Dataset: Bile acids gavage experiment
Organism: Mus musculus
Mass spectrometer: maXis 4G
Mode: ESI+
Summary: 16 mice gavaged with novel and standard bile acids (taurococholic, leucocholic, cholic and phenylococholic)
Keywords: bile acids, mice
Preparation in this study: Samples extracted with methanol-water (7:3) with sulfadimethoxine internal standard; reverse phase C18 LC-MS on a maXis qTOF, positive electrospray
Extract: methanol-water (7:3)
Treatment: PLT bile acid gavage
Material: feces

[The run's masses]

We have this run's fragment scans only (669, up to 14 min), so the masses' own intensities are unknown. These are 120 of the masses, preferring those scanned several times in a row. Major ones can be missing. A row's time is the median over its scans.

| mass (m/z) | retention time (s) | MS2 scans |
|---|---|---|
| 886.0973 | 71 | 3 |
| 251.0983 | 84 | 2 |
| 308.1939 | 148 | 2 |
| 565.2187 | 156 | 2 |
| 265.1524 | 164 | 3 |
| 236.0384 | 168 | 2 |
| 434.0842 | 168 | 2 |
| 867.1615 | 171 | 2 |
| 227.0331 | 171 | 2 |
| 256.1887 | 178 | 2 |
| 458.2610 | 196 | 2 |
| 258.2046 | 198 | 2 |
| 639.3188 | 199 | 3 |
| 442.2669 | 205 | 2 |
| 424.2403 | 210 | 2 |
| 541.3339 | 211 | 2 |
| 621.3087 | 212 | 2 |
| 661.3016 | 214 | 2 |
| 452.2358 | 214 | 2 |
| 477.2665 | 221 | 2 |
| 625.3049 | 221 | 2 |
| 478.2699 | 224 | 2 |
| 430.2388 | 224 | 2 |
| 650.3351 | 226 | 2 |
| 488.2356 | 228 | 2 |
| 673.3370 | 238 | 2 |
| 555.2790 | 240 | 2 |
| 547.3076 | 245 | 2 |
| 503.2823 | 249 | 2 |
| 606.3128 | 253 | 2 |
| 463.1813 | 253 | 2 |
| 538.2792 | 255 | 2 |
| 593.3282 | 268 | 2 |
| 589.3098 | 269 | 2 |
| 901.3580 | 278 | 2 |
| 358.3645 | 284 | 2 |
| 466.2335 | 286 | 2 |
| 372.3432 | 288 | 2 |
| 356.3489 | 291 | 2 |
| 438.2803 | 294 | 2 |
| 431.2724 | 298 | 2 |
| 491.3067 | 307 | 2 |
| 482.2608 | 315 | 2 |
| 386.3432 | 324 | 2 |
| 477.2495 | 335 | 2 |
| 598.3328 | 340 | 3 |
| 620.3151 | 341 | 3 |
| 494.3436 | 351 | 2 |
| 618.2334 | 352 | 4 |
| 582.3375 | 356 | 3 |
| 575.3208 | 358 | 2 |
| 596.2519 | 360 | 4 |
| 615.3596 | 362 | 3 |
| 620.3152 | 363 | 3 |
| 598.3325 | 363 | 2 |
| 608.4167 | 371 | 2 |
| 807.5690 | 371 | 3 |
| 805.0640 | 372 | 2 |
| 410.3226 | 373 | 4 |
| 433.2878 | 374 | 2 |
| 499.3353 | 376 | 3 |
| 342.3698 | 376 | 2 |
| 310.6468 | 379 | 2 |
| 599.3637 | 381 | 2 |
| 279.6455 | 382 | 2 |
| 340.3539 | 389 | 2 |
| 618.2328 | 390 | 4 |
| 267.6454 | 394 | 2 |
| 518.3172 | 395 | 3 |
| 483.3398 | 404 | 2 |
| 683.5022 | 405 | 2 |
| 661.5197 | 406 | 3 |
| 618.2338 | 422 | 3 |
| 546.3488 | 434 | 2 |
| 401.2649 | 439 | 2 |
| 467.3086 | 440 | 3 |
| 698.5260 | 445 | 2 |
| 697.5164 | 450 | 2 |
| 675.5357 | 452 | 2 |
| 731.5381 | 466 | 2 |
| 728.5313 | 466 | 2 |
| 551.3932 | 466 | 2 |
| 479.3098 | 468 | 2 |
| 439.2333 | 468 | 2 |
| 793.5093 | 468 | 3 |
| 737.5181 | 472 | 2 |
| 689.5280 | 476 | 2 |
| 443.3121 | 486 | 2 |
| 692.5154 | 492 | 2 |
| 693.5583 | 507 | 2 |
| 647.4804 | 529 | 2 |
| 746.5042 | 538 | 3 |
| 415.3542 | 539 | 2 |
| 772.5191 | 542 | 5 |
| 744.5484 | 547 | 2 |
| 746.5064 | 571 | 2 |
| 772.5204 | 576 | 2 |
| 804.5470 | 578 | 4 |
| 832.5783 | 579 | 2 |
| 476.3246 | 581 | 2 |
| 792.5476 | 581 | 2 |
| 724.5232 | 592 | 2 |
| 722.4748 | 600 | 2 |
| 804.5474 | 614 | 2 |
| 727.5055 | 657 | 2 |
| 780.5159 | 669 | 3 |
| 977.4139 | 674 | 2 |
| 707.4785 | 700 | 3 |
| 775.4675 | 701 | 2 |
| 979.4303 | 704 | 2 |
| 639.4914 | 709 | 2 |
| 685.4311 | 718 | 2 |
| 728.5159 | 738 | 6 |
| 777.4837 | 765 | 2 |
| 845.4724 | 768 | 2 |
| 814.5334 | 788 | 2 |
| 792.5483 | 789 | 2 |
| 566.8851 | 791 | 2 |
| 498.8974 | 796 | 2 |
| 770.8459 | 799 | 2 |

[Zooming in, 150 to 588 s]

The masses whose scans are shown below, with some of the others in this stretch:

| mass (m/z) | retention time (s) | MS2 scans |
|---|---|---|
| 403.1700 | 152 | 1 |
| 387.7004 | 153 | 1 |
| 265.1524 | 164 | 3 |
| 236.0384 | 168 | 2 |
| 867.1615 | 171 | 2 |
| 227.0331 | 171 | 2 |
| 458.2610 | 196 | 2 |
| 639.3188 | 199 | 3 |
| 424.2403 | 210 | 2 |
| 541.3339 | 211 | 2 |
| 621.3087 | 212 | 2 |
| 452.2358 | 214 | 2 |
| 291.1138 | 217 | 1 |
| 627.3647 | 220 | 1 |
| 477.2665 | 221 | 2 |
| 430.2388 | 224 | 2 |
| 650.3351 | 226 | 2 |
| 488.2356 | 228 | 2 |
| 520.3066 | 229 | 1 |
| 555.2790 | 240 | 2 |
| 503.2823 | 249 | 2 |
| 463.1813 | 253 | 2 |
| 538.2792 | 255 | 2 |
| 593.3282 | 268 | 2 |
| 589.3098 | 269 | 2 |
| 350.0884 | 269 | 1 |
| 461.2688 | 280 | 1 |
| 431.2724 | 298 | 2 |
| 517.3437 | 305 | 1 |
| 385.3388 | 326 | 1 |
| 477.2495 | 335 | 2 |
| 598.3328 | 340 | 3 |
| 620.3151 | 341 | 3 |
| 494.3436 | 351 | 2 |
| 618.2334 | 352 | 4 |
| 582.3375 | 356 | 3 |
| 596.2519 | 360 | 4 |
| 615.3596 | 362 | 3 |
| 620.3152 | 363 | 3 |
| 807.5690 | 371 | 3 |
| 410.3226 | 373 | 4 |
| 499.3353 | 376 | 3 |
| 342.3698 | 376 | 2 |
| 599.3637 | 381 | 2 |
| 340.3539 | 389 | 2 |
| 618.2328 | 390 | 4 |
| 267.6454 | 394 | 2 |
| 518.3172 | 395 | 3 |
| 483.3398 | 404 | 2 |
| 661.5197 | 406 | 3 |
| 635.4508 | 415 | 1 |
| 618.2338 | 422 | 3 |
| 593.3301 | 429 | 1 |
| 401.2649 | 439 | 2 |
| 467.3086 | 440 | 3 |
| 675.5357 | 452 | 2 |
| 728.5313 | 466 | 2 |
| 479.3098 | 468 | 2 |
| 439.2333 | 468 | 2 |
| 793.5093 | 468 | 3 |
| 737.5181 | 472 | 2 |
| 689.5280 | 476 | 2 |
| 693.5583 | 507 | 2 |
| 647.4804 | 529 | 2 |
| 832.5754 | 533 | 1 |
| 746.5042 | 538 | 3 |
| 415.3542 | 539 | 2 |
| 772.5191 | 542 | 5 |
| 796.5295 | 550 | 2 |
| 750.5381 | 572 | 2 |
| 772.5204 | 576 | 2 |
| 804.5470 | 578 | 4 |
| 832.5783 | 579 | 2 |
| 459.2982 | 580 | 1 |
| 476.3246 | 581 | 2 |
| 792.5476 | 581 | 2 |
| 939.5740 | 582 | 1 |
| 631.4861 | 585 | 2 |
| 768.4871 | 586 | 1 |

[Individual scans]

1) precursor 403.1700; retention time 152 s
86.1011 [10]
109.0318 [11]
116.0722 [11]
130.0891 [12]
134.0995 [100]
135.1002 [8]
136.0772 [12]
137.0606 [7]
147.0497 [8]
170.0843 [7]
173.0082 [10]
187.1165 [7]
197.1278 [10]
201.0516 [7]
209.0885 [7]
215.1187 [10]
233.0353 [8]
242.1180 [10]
Fragments with one fitting formula: 136.0772 C8H10NO+. Formula: undetermined. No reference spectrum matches.

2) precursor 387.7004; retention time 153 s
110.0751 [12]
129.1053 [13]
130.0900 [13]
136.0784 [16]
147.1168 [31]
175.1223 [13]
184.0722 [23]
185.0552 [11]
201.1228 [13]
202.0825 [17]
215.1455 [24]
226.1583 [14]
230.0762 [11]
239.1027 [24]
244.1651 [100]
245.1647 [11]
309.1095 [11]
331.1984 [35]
Fragments with one fitting formula: 147.1168 C11H15+. Formula: undetermined. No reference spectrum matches.

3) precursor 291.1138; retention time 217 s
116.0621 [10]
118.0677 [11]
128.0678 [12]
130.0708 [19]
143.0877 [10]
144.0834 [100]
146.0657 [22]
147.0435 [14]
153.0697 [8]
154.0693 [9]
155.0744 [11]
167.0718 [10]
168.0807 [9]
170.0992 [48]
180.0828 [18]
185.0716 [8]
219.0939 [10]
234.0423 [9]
Ion formula probably C15H19N2O2S+. A better scan would help confirm this.
Peaks: m/z 118.0677 C5H12NS+; m/z 144.0834 C7H14NS+; m/z 147.0435 C9H7O2+; m/z 154.0693 C8H12NS+; m/z 155.0744 C11H9N+•; m/z 168.0807 C12H10N+; m/z 170.0992 C9H16NS+; m/z 185.0716 C11H9N2O+; m/z 219.0939 C12H15N2S+ (C3H4O2 lost)
Structure candidates for C15H18N2O2S [M+H]+, most likely first: CC(=O)SCCC1c2[nH]c3ccccc3c2CCN1O (25%); something else (75%)

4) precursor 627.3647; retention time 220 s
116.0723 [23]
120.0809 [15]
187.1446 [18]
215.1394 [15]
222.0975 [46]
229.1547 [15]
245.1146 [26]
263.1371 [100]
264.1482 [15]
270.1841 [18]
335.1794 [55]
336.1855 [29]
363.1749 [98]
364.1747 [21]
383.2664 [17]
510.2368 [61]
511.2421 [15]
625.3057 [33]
Fragments with one fitting formula: 120.0809 C8H10N+. Formula: undetermined. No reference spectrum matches.

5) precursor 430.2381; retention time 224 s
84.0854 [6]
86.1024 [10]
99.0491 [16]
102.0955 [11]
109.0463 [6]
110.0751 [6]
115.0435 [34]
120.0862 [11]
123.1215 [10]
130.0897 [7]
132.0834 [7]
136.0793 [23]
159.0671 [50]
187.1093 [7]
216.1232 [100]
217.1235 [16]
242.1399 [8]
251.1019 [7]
Ion formula probably C21H36NO8+. A better scan would help confirm this.
Peaks: m/z 159.0671 C10H9NO+•; m/z 216.1232 C10H18NO4+; m/z 217.1235 C14H17O2+; m/z 242.1399 C12H20NO4+

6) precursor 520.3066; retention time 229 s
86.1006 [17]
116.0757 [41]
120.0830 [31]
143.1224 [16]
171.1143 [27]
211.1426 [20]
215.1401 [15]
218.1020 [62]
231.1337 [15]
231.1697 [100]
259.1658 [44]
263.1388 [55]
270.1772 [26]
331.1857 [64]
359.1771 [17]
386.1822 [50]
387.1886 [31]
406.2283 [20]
Ion formula probably C24H43N5NaO6+. Another ion of the same compound would help confirm this.
Peaks: m/z 211.1426 C9H20N2NaO2+; m/z 231.1697 C11H23N2O3+; m/z 387.1886 C19H28N2NaO5+

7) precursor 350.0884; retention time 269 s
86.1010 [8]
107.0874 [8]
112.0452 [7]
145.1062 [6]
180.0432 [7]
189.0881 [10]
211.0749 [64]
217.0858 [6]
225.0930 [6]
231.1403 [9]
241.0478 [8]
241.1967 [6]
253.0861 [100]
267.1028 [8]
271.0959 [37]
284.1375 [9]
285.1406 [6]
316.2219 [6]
Formula candidates: C16H17ClN3O4+, score 0.15. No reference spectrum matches.

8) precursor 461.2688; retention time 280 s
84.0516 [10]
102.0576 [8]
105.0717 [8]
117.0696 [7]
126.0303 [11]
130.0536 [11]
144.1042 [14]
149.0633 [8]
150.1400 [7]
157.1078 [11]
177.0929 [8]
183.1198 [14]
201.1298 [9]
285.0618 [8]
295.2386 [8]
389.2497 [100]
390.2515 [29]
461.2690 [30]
Fragments with one fitting formula: 117.0696 C9H9+. Formula: undetermined. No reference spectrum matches.

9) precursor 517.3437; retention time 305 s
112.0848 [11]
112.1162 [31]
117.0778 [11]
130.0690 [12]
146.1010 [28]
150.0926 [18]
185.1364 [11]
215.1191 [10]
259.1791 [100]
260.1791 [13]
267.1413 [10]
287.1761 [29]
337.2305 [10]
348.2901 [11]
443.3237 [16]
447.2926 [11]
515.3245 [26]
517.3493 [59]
Fragments with one fitting formula: 150.0926 C9H12NO+. Formula: undetermined. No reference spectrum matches.

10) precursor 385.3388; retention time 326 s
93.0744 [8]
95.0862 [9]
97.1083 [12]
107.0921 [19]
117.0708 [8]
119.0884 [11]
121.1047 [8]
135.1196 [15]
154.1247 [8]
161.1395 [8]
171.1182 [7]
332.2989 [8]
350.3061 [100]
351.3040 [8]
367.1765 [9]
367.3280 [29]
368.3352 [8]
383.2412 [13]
Ion formula probably C22H45N2O3+. A better scan would help confirm this.
Peaks: m/z 95.0862 C7H11+; m/z 117.0708 C9H9+; m/z 171.1182 C13H15+; m/z 350.3061 C22H40NO2+ (H2O + NH3 lost); m/z 351.3040 C21H39N2O2+

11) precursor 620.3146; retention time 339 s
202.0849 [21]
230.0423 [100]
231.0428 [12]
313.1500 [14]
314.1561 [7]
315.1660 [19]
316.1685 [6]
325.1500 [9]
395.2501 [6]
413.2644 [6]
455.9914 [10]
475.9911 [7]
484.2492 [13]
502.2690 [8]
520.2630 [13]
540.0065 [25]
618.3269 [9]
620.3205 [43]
Formula candidates: C29H51NO11P+, score 0.09. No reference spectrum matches.

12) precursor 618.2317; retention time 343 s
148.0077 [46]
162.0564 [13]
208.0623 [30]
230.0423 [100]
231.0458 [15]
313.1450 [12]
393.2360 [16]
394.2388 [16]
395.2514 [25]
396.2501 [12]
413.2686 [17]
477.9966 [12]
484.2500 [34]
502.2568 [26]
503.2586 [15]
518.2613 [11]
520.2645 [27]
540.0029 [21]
Ion formula probably C26H45NNaO10S2+. A better scan would help confirm this.
Peaks: m/z 148.0077 C4H6NO3S+; m/z 162.0564 C9H8NO2+; m/z 208.0623 C10H10NO4+

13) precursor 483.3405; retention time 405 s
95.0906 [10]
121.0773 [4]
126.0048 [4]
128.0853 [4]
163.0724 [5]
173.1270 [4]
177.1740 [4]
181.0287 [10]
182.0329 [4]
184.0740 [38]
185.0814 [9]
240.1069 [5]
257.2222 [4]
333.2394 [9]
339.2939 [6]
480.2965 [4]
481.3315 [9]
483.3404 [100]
Formula candidates: C26H47N2O6+, score 0.18. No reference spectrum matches.

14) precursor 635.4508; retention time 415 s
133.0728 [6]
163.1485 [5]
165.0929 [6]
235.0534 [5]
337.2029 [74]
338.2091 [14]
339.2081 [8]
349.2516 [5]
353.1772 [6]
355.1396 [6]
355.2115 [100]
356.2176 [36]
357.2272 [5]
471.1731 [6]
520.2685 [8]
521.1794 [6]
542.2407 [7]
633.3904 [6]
Fragments with one fitting formula: 163.1485 C12H19+. Formula: undetermined. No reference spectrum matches.

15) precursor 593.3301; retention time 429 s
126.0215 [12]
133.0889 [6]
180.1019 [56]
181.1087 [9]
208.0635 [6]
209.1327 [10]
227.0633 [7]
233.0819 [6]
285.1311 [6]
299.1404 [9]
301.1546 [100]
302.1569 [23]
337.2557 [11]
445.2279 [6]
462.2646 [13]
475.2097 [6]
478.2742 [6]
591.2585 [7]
C33H45N4O6+; most likely C33H44N4O6 as [M+H]+. No structure assigned. Likely class: Tetrapyrroles and derivatives.
Peaks: m/z 180.1019 C10H14NO2+; m/z 209.1327 C16H17+; m/z 299.1404 C17H19N2O3+; m/z 301.1546 C17H21N2O3+; m/z 337.2557 C24H33O+; m/z 445.2279 C31H29N2O+; m/z 462.2646 C29H36NO4+; m/z 475.2097 C29H31O6+

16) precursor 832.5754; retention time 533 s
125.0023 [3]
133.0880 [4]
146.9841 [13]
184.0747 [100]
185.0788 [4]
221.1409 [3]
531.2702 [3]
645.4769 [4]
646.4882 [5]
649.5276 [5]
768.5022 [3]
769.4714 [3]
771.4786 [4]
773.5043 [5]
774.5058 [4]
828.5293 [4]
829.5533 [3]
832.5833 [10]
C48H83NO8P+; most likely C48H82NO8P as [M+H]+. No structure assigned. Likely class: Glycerophospholipids.
Peaks: m/z 146.9841 C4H4O4P+; m/z 774.5058 C44H73NO8P+ (C4H10 lost); m/z 832.5833 C48H83NO8P+ precursor

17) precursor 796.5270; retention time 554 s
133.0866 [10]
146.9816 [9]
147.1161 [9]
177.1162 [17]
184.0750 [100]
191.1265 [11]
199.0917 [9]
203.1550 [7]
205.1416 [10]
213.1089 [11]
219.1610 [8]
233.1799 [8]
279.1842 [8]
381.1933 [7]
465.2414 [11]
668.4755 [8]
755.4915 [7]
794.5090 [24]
Formula: undetermined. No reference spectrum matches.

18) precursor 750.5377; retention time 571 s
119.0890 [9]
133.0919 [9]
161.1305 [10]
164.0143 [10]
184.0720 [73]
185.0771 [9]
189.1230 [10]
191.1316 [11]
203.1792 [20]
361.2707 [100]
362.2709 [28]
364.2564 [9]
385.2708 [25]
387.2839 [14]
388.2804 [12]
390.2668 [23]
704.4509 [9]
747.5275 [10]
Ion formula C43H77NO7P+; adduct and structure open. Likely class: Glycerophospholipids.
Peaks: m/z 191.1316 C12H17NO+•; m/z 203.1792 C15H23+; m/z 362.2709 C22H36NO3+; m/z 385.2708 C18H42O6P+; m/z 390.2668 C23H36NO4+

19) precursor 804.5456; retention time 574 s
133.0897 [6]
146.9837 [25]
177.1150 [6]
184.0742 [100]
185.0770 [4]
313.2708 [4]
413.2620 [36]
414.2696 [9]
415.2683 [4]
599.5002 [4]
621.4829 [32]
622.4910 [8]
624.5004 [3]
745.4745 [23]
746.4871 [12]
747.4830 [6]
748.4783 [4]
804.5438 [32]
Likely the lipid PC 38:7 (C46H78NO8P, [M+H]+). A better scan would help confirm this.
Peaks: m/z 146.9837 C4H4O4P+; m/z 184.0742 C5H15NO4P+; m/z 746.4871 C43H71O8P+•

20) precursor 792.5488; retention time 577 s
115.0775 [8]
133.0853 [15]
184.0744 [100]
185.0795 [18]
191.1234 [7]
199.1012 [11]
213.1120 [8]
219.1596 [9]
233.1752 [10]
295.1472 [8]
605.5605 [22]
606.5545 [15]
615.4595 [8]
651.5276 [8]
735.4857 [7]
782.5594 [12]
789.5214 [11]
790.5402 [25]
Ion formula probably C45H79NO8P+. Likely class: Glycerophospholipids.
Peaks: m/z 184.0744 C5H15NO4P+; m/z 213.1120 C11H17O4+; m/z 219.1596 C11H23O4+; m/z 233.1752 C12H25O4+

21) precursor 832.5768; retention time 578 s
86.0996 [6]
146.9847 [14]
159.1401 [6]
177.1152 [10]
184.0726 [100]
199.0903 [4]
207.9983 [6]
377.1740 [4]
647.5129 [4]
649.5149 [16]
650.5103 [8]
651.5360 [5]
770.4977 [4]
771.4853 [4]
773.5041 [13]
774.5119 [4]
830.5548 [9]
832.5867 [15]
C48H83NO8P+; most likely C48H82NO8P as [M+H]+. No structure assigned. Likely class: Glycerophospholipids. A better scan would help confirm this.
Peaks: m/z 146.9847 C4H4O4P+; m/z 177.1152 C11H15NO+•; m/z 184.0726 C5H15NO4P+; m/z 774.5119 C44H73NO8P+ (C4H10 lost); m/z 832.5867 C48H83NO8P+ precursor

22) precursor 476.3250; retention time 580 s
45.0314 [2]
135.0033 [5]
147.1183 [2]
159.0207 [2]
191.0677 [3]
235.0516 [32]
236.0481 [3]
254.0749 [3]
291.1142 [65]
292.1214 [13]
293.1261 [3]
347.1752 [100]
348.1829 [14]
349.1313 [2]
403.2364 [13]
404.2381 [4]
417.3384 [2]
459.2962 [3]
Tentatively bis(2,4-ditert-butylphenyl) hydrogen phosphite, CC(C)(C)c1ccc(OP(O)Oc2ccc(C(C)(C)C)cc2C(C)(C)C)c(C(C)(C)C)c1 (C28H43O3P, [M+NH4]+). Likely class: Benzene and substituted derivatives.
Peaks: m/z 235.0516 C12H12O3P+; m/z 291.1142 C16H20O3P+; m/z 292.1214 C16H21O3P+•; m/z 347.1752 C20H28O3P+; m/z 348.1829 C20H29O3P+•
Structure candidates for C28H43O3P [M+NH4]+, most likely first: bis(2,4-ditert-butylphenyl) hydrogen phosphite, CC(C)(C)c1ccc(OP(O)Oc2ccc(C(C)(C)C)cc2C(C)(C)C)c(C(C)(C)C)c1 (57%); something else (43%)

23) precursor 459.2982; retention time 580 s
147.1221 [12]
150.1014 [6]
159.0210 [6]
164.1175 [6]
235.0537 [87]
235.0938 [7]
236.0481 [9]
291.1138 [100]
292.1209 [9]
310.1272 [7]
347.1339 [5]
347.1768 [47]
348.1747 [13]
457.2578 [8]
Comes out with scan 22, and together they fit one molecule, C28H43O3P, as [M+NH4]+ there and [M+H]+ here. That would make the ion C28H44O3P+.
Peaks: m/z 159.0210 C6H8O3P+; m/z 291.1138 C16H20O3P+; m/z 347.1768 C20H28O3P+
Structure candidates for C28H43O3P [M+H]+, most likely first: bis(2,4-ditert-butylphenyl) hydrogen phosphite, CC(C)(C)c1ccc(OP(O)Oc2ccc(C(C)(C)C)cc2C(C)(C)C)c(C(C)(C)C)c1 (49%); bis(3,5-ditert-butylphenyl) hydrogen phosphite, CC(C)(C)c1cc(OP(O)Oc2cc(C(C)(C)C)cc(C(C)(C)C)c2)cc(C(C)(C)C)c1 (3%); bis(3,4-ditert-butylphenyl) hydrogen phosphite, CC(C)(C)c1ccc(OP(O)Oc2ccc(C(C)(C)C)c(C(C)(C)C)c2)cc1C(C)(C)C (3%); something else (45%)

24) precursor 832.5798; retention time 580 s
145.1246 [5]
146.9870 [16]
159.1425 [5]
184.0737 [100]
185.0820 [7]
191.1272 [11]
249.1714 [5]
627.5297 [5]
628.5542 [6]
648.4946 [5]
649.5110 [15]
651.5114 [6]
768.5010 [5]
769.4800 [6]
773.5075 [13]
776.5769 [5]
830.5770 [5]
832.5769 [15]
C48H83NO8P+; most likely C48H82NO8P as [M+H]+. No structure assigned. Likely class: Glycerophospholipids.
Peaks: m/z 184.0737 C5H15NO4P+; m/z 185.0820 C9H13O4+; m/z 191.1272 C9H19O4+; m/z 249.1714 C12H25O5+; m/z 773.5075 C45H74O8P+ (C3H9N lost); m/z 832.5769 C48H83NO8P+ precursor

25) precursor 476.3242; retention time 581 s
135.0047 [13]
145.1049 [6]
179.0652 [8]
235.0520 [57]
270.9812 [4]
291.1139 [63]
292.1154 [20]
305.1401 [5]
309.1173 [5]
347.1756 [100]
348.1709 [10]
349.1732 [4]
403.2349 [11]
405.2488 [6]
Tentatively bis(2,4-ditert-butylphenyl) hydrogen phosphite, CC(C)(C)c1ccc(OP(O)Oc2ccc(C(C)(C)C)cc2C(C)(C)C)c(C(C)(C)C)c1 (C28H43O3P, [M+NH4]+). Likely class: Benzene and substituted derivatives.
Peaks: m/z 235.0520 C12H12O3P+; m/z 291.1139 C16H20O3P+; m/z 347.1756 C20H28O3P+; m/z 348.1709 C19H27NO3P+
Structure candidates for C28H43O3P [M+NH4]+, most likely first: bis(2,4-ditert-butylphenyl) hydrogen phosphite, CC(C)(C)c1ccc(OP(O)Oc2ccc(C(C)(C)C)cc2C(C)(C)C)c(C(C)(C)C)c1 (54%); something else (46%)

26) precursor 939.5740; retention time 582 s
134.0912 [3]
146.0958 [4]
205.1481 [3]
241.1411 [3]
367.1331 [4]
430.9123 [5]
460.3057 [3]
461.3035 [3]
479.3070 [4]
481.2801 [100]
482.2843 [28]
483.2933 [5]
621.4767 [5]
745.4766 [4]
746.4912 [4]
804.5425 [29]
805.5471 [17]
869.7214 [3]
Appears at about the same time as scan 22, and together they fit one molecule, C28H43O3P, as [M+NH4]+ there and [2M+Na]+ here. The ion is then C56H86NaO6P2+.

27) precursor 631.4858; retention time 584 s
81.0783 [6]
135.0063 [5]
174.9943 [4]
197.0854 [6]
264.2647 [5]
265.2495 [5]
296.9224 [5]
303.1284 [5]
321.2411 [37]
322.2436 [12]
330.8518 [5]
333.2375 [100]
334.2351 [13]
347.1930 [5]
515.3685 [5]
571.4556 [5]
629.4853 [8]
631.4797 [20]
Ion formula probably C37H68NaO6+. A better scan would help confirm this.

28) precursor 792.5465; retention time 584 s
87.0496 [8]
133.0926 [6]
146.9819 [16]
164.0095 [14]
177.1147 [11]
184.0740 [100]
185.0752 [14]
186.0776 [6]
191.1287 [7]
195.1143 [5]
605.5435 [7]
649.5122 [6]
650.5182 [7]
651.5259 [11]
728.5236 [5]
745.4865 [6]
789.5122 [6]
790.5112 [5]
Ion formula probably C45H79NO8P+. Likely class: Glycerophospholipids.
Peaks: m/z 184.0740 C5H15NO4P+; m/z 191.1287 C9H19O4+; m/z 195.1143 C8H20O3P+; m/z 650.5182 C42H68NO4+; m/z 728.5236 C40H75NO8P+ (C5H4 lost)

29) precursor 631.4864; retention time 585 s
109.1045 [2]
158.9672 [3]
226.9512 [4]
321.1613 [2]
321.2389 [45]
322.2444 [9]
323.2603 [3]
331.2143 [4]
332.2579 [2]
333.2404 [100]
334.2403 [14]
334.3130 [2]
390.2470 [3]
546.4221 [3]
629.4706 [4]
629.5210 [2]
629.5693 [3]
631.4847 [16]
C37H68NaO6+; most likely C37H68O6 as [M+Na]+. No structure assigned. Likely class: Fatty Acyls.
Peaks: m/z 321.2389 C18H34NaO3+; m/z 631.4847 C37H68NaO6+ precursor
Structure candidates for C37H68O6 [M+Na]+, most likely first: CCCCCCC(O)CC=CCCCCCCCC(=O)OCOC(=O)CCCCCCCC=CCC(O)CCCCCC (35%); CCCCCC=CCC(O)CCCCCCCCC(=O)OCOC(=O)CCCCCCCCC(O)CC=CCCCCC (6%); something else (59%)

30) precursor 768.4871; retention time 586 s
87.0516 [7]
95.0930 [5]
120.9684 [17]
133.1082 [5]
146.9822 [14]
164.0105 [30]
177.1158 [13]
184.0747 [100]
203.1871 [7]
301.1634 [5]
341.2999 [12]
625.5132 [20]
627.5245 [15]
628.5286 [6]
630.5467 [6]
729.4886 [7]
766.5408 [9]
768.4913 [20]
Ion formula probably C43H72NNaO7P+. Another ion of the same compound would help confirm this.
Peaks: m/z 120.9684 C2H2O4P+; m/z 146.9822 C2H5NaO4P+; m/z 177.1158 C11H15NO+•; m/z 630.5467 C40H72NO4+; m/z 768.4913 C43H72NNaO7P+ precursor

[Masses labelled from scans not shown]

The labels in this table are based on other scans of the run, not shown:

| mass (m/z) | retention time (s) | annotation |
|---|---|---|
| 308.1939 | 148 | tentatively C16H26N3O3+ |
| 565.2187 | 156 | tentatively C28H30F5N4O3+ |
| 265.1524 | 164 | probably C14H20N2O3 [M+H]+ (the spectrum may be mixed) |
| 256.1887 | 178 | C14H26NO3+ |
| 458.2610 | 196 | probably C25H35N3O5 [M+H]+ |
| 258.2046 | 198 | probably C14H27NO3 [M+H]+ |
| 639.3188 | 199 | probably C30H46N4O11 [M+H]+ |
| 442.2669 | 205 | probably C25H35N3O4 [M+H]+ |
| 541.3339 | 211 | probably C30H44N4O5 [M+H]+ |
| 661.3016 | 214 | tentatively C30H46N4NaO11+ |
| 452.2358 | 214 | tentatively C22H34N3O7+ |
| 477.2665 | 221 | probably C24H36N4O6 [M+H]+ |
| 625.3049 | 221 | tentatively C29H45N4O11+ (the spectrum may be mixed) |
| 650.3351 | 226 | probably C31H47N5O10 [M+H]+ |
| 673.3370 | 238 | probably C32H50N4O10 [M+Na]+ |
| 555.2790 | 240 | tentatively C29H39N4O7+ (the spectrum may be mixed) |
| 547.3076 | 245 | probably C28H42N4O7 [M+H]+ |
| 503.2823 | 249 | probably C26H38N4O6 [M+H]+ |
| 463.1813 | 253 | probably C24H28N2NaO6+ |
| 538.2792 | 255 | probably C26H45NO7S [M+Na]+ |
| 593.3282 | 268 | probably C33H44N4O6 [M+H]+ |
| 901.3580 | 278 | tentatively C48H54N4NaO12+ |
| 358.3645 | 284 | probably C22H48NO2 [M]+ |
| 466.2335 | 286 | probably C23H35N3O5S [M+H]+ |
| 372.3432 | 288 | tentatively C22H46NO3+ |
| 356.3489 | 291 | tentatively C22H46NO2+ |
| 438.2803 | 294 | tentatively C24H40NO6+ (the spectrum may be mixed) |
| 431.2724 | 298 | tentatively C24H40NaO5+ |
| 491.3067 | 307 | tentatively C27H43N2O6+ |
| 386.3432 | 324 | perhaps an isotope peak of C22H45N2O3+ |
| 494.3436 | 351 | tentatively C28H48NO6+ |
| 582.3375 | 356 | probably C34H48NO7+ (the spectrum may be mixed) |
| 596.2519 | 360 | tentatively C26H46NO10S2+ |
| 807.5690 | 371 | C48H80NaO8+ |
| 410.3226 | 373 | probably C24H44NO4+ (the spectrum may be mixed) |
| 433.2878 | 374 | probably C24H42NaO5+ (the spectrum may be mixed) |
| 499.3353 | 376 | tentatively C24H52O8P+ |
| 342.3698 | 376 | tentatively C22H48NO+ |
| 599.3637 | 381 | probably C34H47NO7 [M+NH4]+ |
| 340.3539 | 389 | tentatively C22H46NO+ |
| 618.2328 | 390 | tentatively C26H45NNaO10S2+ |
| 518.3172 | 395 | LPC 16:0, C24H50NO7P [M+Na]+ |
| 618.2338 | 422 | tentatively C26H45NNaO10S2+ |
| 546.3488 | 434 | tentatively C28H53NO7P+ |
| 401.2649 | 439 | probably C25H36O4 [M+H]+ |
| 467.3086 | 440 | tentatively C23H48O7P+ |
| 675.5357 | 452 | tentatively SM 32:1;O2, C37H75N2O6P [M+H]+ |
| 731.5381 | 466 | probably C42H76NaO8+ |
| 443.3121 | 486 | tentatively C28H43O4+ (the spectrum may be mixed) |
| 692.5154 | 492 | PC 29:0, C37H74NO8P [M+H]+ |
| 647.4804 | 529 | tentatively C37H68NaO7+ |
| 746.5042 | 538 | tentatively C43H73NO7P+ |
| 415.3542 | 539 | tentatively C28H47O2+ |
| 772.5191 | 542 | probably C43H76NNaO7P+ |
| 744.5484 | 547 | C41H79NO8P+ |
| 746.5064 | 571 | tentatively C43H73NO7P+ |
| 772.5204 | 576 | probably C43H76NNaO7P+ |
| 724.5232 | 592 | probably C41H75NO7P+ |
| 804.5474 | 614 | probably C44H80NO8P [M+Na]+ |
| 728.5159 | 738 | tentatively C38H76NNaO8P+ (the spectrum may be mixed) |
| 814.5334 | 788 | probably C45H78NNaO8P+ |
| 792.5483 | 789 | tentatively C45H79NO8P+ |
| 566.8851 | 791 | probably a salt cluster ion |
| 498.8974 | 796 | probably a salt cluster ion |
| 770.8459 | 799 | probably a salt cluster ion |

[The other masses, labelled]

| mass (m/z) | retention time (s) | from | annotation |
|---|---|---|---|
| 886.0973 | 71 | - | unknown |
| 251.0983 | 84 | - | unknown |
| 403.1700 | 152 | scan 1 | unknown |
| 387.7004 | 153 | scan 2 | unknown |
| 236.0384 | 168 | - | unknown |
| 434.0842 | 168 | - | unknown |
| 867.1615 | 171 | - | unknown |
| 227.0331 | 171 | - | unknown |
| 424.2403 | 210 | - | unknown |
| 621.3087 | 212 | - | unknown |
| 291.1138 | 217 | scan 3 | tentatively C15H19N2O2S+ |
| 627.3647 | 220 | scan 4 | unknown |
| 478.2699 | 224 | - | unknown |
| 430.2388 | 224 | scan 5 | tentatively C21H36NO8+ |
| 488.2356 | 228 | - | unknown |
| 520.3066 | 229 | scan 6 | tentatively C24H43N5NaO6+ |
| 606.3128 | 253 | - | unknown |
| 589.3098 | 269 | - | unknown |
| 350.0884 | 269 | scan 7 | unknown |
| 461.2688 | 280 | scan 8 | unknown |
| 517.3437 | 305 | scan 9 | unknown |
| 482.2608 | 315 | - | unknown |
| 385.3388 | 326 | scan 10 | tentatively C22H45N2O3+ |
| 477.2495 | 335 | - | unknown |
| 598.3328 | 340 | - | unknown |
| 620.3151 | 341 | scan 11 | unknown |
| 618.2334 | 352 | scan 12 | tentatively C26H45NNaO10S2+ |
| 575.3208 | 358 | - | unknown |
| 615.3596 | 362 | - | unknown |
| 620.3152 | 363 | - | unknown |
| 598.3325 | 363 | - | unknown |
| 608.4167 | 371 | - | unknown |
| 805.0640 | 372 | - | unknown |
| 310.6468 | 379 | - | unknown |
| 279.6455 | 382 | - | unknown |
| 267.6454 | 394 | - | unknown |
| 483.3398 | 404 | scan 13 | unknown |
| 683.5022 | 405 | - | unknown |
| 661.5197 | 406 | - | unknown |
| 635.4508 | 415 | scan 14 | unknown |
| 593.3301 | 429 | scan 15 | probably C33H44N4O6 [M+H]+ |
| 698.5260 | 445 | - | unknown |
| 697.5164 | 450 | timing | probably [M+Na]+ of the molecule that gives 675.5357 (tentatively SM 32:1;O2) |
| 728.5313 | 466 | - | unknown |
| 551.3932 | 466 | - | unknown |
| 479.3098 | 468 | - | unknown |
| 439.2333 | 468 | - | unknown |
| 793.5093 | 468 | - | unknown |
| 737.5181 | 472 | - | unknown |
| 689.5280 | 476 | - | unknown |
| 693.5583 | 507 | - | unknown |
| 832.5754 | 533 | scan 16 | probably C48H82NO8P [M+H]+ |
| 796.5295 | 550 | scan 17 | unknown |
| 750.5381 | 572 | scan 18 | C43H77NO7P+ |
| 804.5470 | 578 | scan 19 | likely PC 38:7, C46H78NO8P [M+H]+ |
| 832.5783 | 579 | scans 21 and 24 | probably C48H82NO8P [M+H]+ |
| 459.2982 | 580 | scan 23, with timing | probably [M+H]+ of the molecule that gives 476.3246 (C28H43O3P), usually a lab contaminant |
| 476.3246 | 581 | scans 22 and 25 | tentatively bis(2,4-ditert-butylphenyl) hydrogen phosphite, C28H43O3P [M+NH4]+, usually a lab contaminant |
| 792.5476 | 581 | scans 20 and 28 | tentatively C45H79NO8P+ |
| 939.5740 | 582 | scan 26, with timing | probably [2M+Na]+ of the molecule that gives 476.3246 (C28H43O3P), usually a lab contaminant |
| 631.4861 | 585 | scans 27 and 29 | probably C37H68O6 [M+Na]+ |
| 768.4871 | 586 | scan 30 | tentatively C43H72NNaO7P+ |
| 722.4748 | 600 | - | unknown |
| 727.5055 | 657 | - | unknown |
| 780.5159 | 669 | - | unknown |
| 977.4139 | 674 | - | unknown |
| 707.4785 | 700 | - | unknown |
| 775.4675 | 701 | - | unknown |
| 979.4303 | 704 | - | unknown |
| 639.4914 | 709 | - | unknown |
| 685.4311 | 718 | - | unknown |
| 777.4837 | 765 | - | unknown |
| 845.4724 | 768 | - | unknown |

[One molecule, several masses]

- At 452 s, 2 masses probably come from one molecule, tentatively SM 32:1;O2 (C37H75N2O6P): 675.5357 [M+H]+ and 697.5164 [M+Na]+.
- At 581 s, 3 masses probably come from one molecule, tentatively bis(2,4-ditert-butylphenyl) hydrogen phosphite (C28H43O3P), usually a lab contaminant: 476.3246 [M+NH4]+, 459.2982 [M+H]+ and 939.5740 [2M+Na]+.